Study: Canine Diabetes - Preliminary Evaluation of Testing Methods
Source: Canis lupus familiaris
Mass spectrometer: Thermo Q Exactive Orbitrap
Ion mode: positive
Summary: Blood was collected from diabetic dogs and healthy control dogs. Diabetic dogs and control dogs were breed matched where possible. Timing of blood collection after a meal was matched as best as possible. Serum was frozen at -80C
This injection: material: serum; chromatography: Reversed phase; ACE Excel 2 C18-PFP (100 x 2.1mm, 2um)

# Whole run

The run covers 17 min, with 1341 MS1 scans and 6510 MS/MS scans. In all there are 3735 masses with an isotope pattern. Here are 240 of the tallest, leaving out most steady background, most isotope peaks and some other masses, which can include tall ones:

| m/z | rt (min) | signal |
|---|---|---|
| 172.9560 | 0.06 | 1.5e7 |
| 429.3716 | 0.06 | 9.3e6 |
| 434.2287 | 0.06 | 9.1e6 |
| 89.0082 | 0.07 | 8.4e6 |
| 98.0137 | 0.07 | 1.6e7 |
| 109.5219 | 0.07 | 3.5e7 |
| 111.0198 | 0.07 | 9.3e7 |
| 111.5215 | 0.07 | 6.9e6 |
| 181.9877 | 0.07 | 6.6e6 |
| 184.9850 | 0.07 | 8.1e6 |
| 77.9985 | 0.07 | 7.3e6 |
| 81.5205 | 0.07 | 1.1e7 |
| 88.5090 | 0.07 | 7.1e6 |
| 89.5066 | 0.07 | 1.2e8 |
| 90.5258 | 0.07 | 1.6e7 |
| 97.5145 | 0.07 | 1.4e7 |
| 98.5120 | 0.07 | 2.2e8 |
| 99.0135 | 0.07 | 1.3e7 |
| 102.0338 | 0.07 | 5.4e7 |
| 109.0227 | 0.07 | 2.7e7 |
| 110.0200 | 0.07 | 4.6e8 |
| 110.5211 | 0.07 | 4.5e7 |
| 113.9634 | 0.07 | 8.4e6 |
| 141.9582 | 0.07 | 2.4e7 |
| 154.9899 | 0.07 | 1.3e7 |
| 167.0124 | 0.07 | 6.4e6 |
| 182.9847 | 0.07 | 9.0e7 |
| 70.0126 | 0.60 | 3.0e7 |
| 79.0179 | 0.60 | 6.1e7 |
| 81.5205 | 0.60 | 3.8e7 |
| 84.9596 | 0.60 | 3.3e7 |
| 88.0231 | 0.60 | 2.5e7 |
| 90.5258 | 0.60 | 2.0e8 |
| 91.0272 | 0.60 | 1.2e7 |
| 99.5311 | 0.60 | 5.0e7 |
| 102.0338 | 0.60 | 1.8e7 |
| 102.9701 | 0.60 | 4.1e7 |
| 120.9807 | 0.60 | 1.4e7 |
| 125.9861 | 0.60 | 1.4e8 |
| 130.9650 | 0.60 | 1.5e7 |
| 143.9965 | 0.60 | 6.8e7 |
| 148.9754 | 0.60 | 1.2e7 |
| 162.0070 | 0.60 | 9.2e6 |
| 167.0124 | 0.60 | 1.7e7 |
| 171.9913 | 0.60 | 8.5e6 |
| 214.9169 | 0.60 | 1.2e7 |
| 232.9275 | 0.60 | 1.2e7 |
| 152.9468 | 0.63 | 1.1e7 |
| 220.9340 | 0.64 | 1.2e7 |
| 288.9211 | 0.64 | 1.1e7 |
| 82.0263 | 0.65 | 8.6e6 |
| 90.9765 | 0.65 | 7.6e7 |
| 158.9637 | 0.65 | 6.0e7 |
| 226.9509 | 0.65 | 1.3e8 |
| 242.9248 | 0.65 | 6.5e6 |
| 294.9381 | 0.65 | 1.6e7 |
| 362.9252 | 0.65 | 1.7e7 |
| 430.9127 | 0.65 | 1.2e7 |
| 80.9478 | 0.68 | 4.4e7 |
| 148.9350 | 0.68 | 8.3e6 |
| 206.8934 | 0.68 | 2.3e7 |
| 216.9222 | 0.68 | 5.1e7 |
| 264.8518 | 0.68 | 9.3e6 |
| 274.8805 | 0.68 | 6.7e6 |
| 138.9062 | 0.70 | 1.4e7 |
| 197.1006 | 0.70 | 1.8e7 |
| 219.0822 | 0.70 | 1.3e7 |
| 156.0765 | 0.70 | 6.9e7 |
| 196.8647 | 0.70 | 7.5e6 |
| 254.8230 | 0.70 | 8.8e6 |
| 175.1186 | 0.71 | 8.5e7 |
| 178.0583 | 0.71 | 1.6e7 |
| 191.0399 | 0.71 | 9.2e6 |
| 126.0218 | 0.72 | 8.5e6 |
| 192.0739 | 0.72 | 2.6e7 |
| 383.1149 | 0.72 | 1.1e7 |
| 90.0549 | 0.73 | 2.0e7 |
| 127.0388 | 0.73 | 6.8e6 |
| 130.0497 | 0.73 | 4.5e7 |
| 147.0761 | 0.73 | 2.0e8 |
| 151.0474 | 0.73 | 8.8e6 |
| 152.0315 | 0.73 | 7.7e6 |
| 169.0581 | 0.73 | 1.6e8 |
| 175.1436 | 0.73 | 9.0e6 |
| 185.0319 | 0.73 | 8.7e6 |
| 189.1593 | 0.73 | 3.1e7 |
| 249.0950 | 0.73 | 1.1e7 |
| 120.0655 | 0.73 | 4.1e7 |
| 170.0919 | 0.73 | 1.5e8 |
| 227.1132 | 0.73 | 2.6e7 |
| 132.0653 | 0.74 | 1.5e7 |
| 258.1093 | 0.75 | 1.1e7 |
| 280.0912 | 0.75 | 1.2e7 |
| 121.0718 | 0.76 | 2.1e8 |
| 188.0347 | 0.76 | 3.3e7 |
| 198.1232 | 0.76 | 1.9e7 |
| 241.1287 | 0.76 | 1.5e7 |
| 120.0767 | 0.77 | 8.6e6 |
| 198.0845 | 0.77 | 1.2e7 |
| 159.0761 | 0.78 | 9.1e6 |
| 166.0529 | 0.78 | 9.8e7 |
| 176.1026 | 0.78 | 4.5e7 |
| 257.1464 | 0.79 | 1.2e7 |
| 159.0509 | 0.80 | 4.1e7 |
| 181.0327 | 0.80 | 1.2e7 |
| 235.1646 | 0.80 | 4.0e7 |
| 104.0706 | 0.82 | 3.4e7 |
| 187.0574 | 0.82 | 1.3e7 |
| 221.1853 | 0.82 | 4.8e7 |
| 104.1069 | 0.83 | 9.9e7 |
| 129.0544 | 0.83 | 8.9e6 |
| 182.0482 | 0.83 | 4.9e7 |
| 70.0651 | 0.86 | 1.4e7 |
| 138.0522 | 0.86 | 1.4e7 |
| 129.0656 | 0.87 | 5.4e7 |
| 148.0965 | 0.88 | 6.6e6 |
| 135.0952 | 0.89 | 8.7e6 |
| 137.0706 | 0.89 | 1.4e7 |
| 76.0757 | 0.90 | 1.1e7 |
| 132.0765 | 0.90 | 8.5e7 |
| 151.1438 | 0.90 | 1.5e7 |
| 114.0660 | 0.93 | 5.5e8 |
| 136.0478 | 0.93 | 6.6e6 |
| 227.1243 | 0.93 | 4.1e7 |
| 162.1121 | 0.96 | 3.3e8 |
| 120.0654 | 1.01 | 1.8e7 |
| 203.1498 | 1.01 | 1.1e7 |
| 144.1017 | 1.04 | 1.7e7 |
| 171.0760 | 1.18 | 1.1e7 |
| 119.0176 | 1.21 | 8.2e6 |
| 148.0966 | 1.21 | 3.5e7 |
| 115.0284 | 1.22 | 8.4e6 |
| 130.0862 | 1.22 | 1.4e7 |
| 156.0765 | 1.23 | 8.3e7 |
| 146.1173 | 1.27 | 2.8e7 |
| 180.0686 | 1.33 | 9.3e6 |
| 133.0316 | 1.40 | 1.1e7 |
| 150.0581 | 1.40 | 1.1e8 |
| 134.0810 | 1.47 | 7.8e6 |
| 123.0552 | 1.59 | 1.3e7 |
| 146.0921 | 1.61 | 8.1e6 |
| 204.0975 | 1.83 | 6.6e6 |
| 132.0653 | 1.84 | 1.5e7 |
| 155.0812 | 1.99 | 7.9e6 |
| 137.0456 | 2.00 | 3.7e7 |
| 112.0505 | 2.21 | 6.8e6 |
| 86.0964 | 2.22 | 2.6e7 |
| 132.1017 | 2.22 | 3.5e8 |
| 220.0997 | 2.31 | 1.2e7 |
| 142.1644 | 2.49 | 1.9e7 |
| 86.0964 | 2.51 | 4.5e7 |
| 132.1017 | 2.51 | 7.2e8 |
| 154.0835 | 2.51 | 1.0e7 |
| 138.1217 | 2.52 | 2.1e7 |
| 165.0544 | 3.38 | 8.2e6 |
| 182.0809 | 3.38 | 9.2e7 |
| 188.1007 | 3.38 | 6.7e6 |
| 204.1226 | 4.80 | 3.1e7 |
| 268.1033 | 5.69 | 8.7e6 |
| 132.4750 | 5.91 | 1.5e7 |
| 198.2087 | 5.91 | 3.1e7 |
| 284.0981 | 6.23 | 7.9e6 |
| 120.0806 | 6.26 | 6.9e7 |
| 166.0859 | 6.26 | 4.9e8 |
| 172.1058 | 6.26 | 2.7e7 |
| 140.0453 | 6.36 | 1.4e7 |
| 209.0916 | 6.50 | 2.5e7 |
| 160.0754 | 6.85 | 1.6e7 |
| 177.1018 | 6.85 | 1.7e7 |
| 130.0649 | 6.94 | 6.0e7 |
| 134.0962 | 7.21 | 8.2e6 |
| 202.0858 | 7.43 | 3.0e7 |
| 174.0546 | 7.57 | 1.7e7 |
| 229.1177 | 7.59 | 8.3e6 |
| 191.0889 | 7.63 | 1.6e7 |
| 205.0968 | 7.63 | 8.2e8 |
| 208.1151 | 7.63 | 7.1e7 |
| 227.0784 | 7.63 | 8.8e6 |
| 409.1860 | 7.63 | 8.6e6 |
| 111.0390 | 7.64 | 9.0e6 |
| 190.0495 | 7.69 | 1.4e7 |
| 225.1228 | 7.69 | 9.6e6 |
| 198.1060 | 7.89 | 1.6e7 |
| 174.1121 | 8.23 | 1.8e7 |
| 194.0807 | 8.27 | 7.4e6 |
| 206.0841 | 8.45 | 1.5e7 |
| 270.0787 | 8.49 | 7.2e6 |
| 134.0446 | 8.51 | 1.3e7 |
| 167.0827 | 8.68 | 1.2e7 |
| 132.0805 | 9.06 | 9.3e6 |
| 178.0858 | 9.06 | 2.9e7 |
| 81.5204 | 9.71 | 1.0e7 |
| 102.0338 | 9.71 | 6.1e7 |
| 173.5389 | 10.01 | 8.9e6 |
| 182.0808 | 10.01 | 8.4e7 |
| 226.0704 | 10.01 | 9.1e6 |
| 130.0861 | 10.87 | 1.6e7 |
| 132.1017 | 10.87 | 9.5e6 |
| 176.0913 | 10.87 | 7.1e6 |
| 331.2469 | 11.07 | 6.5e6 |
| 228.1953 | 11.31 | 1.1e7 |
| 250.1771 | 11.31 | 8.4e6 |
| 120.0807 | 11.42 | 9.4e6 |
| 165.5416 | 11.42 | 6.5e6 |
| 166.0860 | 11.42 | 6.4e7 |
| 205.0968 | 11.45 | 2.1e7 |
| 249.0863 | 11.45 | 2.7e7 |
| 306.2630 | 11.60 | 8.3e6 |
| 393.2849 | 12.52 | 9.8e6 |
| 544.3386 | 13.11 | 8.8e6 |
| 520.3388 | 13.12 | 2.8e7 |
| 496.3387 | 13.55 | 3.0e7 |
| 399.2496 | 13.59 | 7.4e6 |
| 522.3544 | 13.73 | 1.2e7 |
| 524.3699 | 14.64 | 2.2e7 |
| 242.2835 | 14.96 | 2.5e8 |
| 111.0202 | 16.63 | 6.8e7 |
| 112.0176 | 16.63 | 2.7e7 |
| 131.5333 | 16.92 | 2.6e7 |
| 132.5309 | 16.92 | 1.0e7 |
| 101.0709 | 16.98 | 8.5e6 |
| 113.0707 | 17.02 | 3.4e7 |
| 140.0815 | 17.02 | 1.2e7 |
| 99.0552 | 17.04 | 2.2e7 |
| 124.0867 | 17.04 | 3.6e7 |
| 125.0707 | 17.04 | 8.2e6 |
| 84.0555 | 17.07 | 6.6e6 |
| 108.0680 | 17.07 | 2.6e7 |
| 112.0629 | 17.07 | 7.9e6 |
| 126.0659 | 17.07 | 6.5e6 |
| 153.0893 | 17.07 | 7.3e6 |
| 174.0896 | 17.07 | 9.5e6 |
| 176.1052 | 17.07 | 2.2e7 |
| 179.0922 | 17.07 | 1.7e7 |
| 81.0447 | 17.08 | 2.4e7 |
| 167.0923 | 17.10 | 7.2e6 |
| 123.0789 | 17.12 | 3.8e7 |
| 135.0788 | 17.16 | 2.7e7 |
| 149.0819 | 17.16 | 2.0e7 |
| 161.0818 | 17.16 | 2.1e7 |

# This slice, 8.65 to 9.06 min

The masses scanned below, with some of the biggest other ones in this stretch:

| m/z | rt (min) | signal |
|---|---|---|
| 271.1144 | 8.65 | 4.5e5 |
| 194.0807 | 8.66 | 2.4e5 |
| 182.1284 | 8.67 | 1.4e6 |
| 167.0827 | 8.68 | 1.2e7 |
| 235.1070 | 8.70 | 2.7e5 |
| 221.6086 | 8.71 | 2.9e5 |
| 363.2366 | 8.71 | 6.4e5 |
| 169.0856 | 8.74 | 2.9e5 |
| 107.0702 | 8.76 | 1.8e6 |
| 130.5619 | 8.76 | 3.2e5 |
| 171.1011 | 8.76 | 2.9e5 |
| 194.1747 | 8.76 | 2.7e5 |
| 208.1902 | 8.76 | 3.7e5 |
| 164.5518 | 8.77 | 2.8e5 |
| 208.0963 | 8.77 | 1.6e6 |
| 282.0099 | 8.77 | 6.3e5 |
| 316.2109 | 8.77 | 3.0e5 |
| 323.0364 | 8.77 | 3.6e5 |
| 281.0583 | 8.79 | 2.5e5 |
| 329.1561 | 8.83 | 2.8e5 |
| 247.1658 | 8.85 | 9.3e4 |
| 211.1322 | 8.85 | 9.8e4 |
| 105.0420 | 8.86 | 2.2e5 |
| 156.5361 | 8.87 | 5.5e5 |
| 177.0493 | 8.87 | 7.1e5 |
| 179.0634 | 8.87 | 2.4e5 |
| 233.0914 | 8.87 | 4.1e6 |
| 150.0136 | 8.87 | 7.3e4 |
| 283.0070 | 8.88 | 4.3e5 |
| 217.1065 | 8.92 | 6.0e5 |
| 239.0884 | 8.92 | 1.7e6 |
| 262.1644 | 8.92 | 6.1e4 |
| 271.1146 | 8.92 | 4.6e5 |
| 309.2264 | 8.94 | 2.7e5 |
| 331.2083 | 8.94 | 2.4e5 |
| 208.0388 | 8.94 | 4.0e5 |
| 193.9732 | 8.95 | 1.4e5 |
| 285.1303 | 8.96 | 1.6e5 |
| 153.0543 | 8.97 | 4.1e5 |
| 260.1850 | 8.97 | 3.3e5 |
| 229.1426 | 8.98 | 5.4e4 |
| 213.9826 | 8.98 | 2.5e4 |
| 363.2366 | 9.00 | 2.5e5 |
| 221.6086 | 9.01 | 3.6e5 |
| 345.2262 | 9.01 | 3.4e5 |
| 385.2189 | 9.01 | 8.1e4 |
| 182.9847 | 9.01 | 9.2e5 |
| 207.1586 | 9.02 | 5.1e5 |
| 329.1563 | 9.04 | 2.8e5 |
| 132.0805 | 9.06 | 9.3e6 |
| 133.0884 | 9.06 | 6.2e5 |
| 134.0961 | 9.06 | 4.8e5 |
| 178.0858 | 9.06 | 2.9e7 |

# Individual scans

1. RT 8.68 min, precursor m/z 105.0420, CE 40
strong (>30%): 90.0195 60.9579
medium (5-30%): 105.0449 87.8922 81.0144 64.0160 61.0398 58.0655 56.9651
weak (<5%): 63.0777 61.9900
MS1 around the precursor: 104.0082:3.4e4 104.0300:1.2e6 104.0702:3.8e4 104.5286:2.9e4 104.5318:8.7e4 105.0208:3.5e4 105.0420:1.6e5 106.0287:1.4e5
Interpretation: Ion formula probably C4H6N2Na+. Another ion of the same compound would help confirm this. Much of the strong signal is not assigned to this ion.

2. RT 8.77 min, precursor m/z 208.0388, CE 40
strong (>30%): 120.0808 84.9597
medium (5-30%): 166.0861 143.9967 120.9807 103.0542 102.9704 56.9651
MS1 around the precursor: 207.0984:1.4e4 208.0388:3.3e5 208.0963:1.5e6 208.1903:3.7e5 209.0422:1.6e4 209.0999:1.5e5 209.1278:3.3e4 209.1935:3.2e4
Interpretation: Reads as inorganic or metal-containing ion. A better scan would help confirm this. The spectrum may be mixed.

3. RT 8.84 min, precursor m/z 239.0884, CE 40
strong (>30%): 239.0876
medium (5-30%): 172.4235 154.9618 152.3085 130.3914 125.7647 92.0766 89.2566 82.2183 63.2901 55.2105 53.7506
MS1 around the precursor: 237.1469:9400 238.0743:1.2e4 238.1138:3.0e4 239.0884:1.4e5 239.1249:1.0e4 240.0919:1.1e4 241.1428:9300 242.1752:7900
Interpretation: Ion formula probably C10H16NaO5+. Another ion of the same compound would help confirm this. Much of the strong signal is not assigned to this ion.

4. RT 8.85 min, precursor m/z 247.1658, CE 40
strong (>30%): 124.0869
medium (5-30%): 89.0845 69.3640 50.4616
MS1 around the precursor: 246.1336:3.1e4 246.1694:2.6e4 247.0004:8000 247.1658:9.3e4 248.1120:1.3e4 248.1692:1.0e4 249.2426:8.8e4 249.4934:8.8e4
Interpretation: Ion formula probably C12H19N6+. Another ion of the same compound would help confirm this.
Peaks:
  124.0869 = C6H10N3+ loss of C6H9N3

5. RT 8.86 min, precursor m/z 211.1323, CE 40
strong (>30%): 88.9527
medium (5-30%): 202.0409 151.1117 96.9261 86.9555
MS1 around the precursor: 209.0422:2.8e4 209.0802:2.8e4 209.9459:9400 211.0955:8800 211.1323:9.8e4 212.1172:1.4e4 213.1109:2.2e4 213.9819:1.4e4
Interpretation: Mass differences fit C2H4O2 to 151.1117.

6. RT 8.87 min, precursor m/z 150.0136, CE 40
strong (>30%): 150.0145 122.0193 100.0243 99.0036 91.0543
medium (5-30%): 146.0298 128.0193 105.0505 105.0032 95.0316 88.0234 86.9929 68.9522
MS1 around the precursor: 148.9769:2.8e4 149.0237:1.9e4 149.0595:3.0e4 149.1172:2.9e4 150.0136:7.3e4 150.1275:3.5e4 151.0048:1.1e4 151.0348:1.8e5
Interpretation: Mass differences fit CO to 122.0193.

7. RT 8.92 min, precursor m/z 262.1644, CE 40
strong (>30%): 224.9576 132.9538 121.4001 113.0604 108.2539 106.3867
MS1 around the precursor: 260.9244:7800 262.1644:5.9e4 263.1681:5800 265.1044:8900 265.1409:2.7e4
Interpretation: Ion formula probably C12H24NO5+. A better scan would help confirm this. Much of the strong signal is not assigned to this ion.

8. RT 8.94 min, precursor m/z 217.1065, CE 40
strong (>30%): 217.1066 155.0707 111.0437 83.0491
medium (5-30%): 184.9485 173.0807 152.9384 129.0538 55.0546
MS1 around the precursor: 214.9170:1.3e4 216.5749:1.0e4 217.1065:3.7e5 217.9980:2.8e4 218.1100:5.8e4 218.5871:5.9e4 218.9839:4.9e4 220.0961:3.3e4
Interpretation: Ion C10H17O5+, likely [M+H]+ of C10H16O5; structure open.
Peaks:
  217.1066 = precursor
  173.0807 = C8H13O4+ loss of C2H4O
  155.0707 = C8H11O3+ loss of C2H6O2
  129.0538 = C6H9O3+ loss of C4H8O2
  111.0437 = C6H7O2+ loss of C4H10O3
  83.0491 = C5H7O+ loss of C5H10O4
  55.0546 = C4H7+ loss of C6H10O5

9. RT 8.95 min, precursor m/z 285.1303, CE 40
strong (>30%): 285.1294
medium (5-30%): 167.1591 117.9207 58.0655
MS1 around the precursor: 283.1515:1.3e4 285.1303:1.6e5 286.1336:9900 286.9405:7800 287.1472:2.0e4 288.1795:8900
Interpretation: Ion formula probably C12H22NaO6+. Another ion of the same compound would help confirm this.

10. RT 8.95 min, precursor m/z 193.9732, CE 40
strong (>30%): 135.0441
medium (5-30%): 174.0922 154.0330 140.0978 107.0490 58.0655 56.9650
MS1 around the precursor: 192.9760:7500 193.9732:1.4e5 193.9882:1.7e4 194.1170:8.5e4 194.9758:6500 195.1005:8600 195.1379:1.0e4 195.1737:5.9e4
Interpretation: No confident match or formula.

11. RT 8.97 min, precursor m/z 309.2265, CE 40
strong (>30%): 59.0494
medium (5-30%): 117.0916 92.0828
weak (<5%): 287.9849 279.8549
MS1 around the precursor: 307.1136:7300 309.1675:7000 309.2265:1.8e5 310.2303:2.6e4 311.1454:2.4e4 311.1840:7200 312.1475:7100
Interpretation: Likely PPG (5), CC(O)COC(C)COC(C)COC(C)COC(C)CO (C15H32O6, [M+H]+).
Candidates for C15H32O6 [M+H]+, with the chance of each:
  PPG (5), CC(O)COC(C)COC(C)COC(C)COC(C)CO 0.72
  CC(O)COC(C)COCC(C)OCC(C)OCC(C)O 0.13
  CC(O)COCC(C)OC(C)COCC(C)OC(C)CO 0.03
  not listed 0.12
Peaks:
  117.0916 = C6H13O2+ loss of C9H20O4
  59.0494 = C3H7O+

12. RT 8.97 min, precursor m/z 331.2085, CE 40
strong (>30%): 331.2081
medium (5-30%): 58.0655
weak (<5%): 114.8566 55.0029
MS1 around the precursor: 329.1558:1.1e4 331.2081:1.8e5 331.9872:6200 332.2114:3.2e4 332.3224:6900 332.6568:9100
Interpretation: Appears at about the same time as scan 11, and together they fit one molecule, C15H32O6, as [M+H]+ there and [M+Na]+ here. The ion is then C15H32NaO6+.

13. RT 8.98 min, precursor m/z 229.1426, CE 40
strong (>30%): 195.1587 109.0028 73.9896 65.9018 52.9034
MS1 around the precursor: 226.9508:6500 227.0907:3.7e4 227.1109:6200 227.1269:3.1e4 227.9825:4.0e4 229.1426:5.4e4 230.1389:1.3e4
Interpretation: Ion formula probably C12H21O4+. Another ion of the same compound would help confirm this. Much of the strong signal is not assigned to this ion.

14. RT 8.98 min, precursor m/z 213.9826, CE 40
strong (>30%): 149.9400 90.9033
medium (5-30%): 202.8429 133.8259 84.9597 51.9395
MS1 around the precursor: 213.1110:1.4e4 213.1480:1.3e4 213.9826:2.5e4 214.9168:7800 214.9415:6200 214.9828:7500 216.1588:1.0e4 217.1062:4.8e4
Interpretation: Reads as inorganic or metal-containing ion.

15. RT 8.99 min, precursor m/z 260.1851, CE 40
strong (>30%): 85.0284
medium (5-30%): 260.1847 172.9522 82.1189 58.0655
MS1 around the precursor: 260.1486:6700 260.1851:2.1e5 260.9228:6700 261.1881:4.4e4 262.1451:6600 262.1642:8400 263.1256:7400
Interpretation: Ion formula probably C13H26NO4+.
Peaks:
  260.1847 = precursor
  85.0284 = C4H5O2+ loss of C9H21NO2
  58.0655 = C3H8N+

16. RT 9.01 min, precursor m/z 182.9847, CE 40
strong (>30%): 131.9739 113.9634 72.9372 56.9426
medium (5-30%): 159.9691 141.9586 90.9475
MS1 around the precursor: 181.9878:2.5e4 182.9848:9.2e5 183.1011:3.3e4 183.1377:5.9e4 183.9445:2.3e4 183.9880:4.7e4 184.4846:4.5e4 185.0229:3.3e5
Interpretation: Reads as inorganic or metal-containing ion.

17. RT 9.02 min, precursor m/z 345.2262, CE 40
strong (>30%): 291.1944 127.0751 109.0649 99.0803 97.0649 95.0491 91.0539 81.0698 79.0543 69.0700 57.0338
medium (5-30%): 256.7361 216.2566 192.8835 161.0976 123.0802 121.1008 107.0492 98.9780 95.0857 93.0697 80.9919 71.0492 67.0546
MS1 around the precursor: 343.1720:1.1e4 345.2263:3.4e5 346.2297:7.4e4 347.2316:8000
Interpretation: Ion C18H33O6+, likely [M+H]+ of C18H32O6; structure open.
Candidates for C18H32O6 [M+H]+, with the chance of each:
  delta14-9-PhytoF, CCC(O)C=CC(O)C1CC(O)C(CCCCCCCC(=O)O)O1 0.06
  delta14-10-PhytoF, CCC(O)C=CC1OC(C(O)CCCCCCCC(=O)O)CC1O 0.06
  delta10-13-PhytoF, CCC1OC(C(O)C=CC(O)CCCCCCCC(=O)O)CC1O 0.04
  not listed 0.84
Peaks:
  291.1944 = C18H27O3+ loss of 3 H2O
  127.0751 = C7H11O2+
  123.0802 = C8H11O+
  121.1008 = C9H13+
  109.0649 = C7H9O+
  107.0492 = C7H7O+
  99.0803 = C6H11O+
  97.0649 = C6H9O+
  95.0857 = C7H11+
  95.0491 = C6H7O+
  93.0697 = C7H9+
  91.0539 = C7H7+
  81.0698 = C6H9+
  79.0543 = C6H7+
  71.0492 = C4H7O+
  69.0700 = C5H9+
  67.0546 = C5H7+
  57.0338 = C3H5O+

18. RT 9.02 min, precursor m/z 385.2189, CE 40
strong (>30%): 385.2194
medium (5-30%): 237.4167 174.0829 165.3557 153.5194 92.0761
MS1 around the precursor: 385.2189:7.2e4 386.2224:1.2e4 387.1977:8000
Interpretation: Composition C18H34NaO7+; not identified further. Another ion of the same compound would help confirm this.

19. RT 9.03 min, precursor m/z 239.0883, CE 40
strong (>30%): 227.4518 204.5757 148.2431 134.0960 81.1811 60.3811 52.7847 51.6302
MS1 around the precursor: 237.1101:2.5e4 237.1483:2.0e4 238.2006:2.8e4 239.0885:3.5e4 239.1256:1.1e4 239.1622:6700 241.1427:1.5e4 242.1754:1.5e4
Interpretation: Comes out with scan 8, and together they fit one molecule, C10H16O5, as [M+H]+ there and [M+Na]+ here. So this ion is probably C10H16NaO5+.

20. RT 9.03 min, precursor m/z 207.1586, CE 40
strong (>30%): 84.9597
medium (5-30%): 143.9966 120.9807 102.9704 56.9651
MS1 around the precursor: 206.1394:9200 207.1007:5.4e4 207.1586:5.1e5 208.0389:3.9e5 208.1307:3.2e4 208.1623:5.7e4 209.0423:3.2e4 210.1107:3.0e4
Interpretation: Ion formula probably C10H23O4+. This spectrum alone may not be enough to confirm it. Much of the strong signal is not assigned to this ion.

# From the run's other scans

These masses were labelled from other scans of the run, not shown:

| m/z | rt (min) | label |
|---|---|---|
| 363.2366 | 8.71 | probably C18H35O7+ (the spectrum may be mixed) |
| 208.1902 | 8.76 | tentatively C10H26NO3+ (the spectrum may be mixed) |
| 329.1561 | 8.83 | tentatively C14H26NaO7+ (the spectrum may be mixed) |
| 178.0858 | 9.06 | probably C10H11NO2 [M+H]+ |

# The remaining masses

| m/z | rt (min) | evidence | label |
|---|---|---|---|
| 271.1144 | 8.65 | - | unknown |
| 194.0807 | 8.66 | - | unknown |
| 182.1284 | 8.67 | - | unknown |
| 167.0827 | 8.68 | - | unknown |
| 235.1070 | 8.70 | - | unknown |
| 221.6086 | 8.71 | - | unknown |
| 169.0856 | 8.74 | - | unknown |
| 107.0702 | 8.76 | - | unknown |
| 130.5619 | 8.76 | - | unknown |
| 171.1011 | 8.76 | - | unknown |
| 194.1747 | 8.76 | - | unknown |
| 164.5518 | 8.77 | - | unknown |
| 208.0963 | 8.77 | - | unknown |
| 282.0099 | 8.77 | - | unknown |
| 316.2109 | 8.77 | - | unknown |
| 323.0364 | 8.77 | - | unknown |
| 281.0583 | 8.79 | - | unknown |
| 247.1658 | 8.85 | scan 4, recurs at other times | tentatively C12H19N6+ (perhaps background, or a peak's tail) |
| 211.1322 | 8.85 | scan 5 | unknown |
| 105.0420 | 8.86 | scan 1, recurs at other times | tentatively C4H6N2Na+ (the spectrum may be mixed) (perhaps background, or a peak's tail) |
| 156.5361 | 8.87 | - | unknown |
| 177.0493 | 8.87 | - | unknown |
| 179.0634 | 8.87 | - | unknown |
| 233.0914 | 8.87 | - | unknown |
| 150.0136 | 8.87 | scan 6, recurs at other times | unknown (perhaps background, or a peak's tail) |
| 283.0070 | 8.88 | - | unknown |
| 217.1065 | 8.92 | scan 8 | probably C10H16O5 [M+H]+ |
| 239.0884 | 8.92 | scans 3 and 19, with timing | probably [M+Na]+ of the molecule that gives 217.1065 (C10H16O5) |
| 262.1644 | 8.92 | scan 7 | tentatively C12H24NO5+ (the spectrum may be mixed) |
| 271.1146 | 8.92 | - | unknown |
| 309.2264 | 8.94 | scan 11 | likely PPG (5), C15H32O6 [M+H]+, usually a lab contaminant |
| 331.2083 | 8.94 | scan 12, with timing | probably [M+Na]+ of the molecule that gives 309.2264 (likely PPG (5)), usually a lab contaminant |
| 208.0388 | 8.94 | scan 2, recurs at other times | probably an inorganic or metal-containing ion (perhaps background, or a peak's tail) |
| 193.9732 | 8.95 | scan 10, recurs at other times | unknown (perhaps background, or a peak's tail) |
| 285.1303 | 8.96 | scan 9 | tentatively C12H22NaO6+ |
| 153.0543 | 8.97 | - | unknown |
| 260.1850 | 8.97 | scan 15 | tentatively C13H26NO4+ |
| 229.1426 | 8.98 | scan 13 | tentatively C12H21O4+ (the spectrum may be mixed) |
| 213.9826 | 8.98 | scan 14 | probably an inorganic or metal-containing ion |
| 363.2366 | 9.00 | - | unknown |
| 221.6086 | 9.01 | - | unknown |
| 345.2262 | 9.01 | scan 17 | probably C18H32O6 [M+H]+ |
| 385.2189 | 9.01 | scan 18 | probably C18H34NaO7+ |
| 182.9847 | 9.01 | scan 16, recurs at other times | probably an inorganic or metal-containing ion (perhaps background, or a peak's tail) |
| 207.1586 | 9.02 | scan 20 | tentatively C10H23O4+ (the spectrum may be mixed) |
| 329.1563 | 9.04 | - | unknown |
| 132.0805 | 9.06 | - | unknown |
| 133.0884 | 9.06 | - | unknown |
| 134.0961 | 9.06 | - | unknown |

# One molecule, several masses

- At 8.92 min, 2 masses probably come from one molecule, C10H16O5: 217.1065 [M+H]+ and 239.0884 [M+Na]+.
- At 8.94 min, 2 masses probably come from one molecule, likely PPG (5) (C15H32O6), usually a lab contaminant: 309.2264 [M+H]+ and 331.2083 [M+Na]+.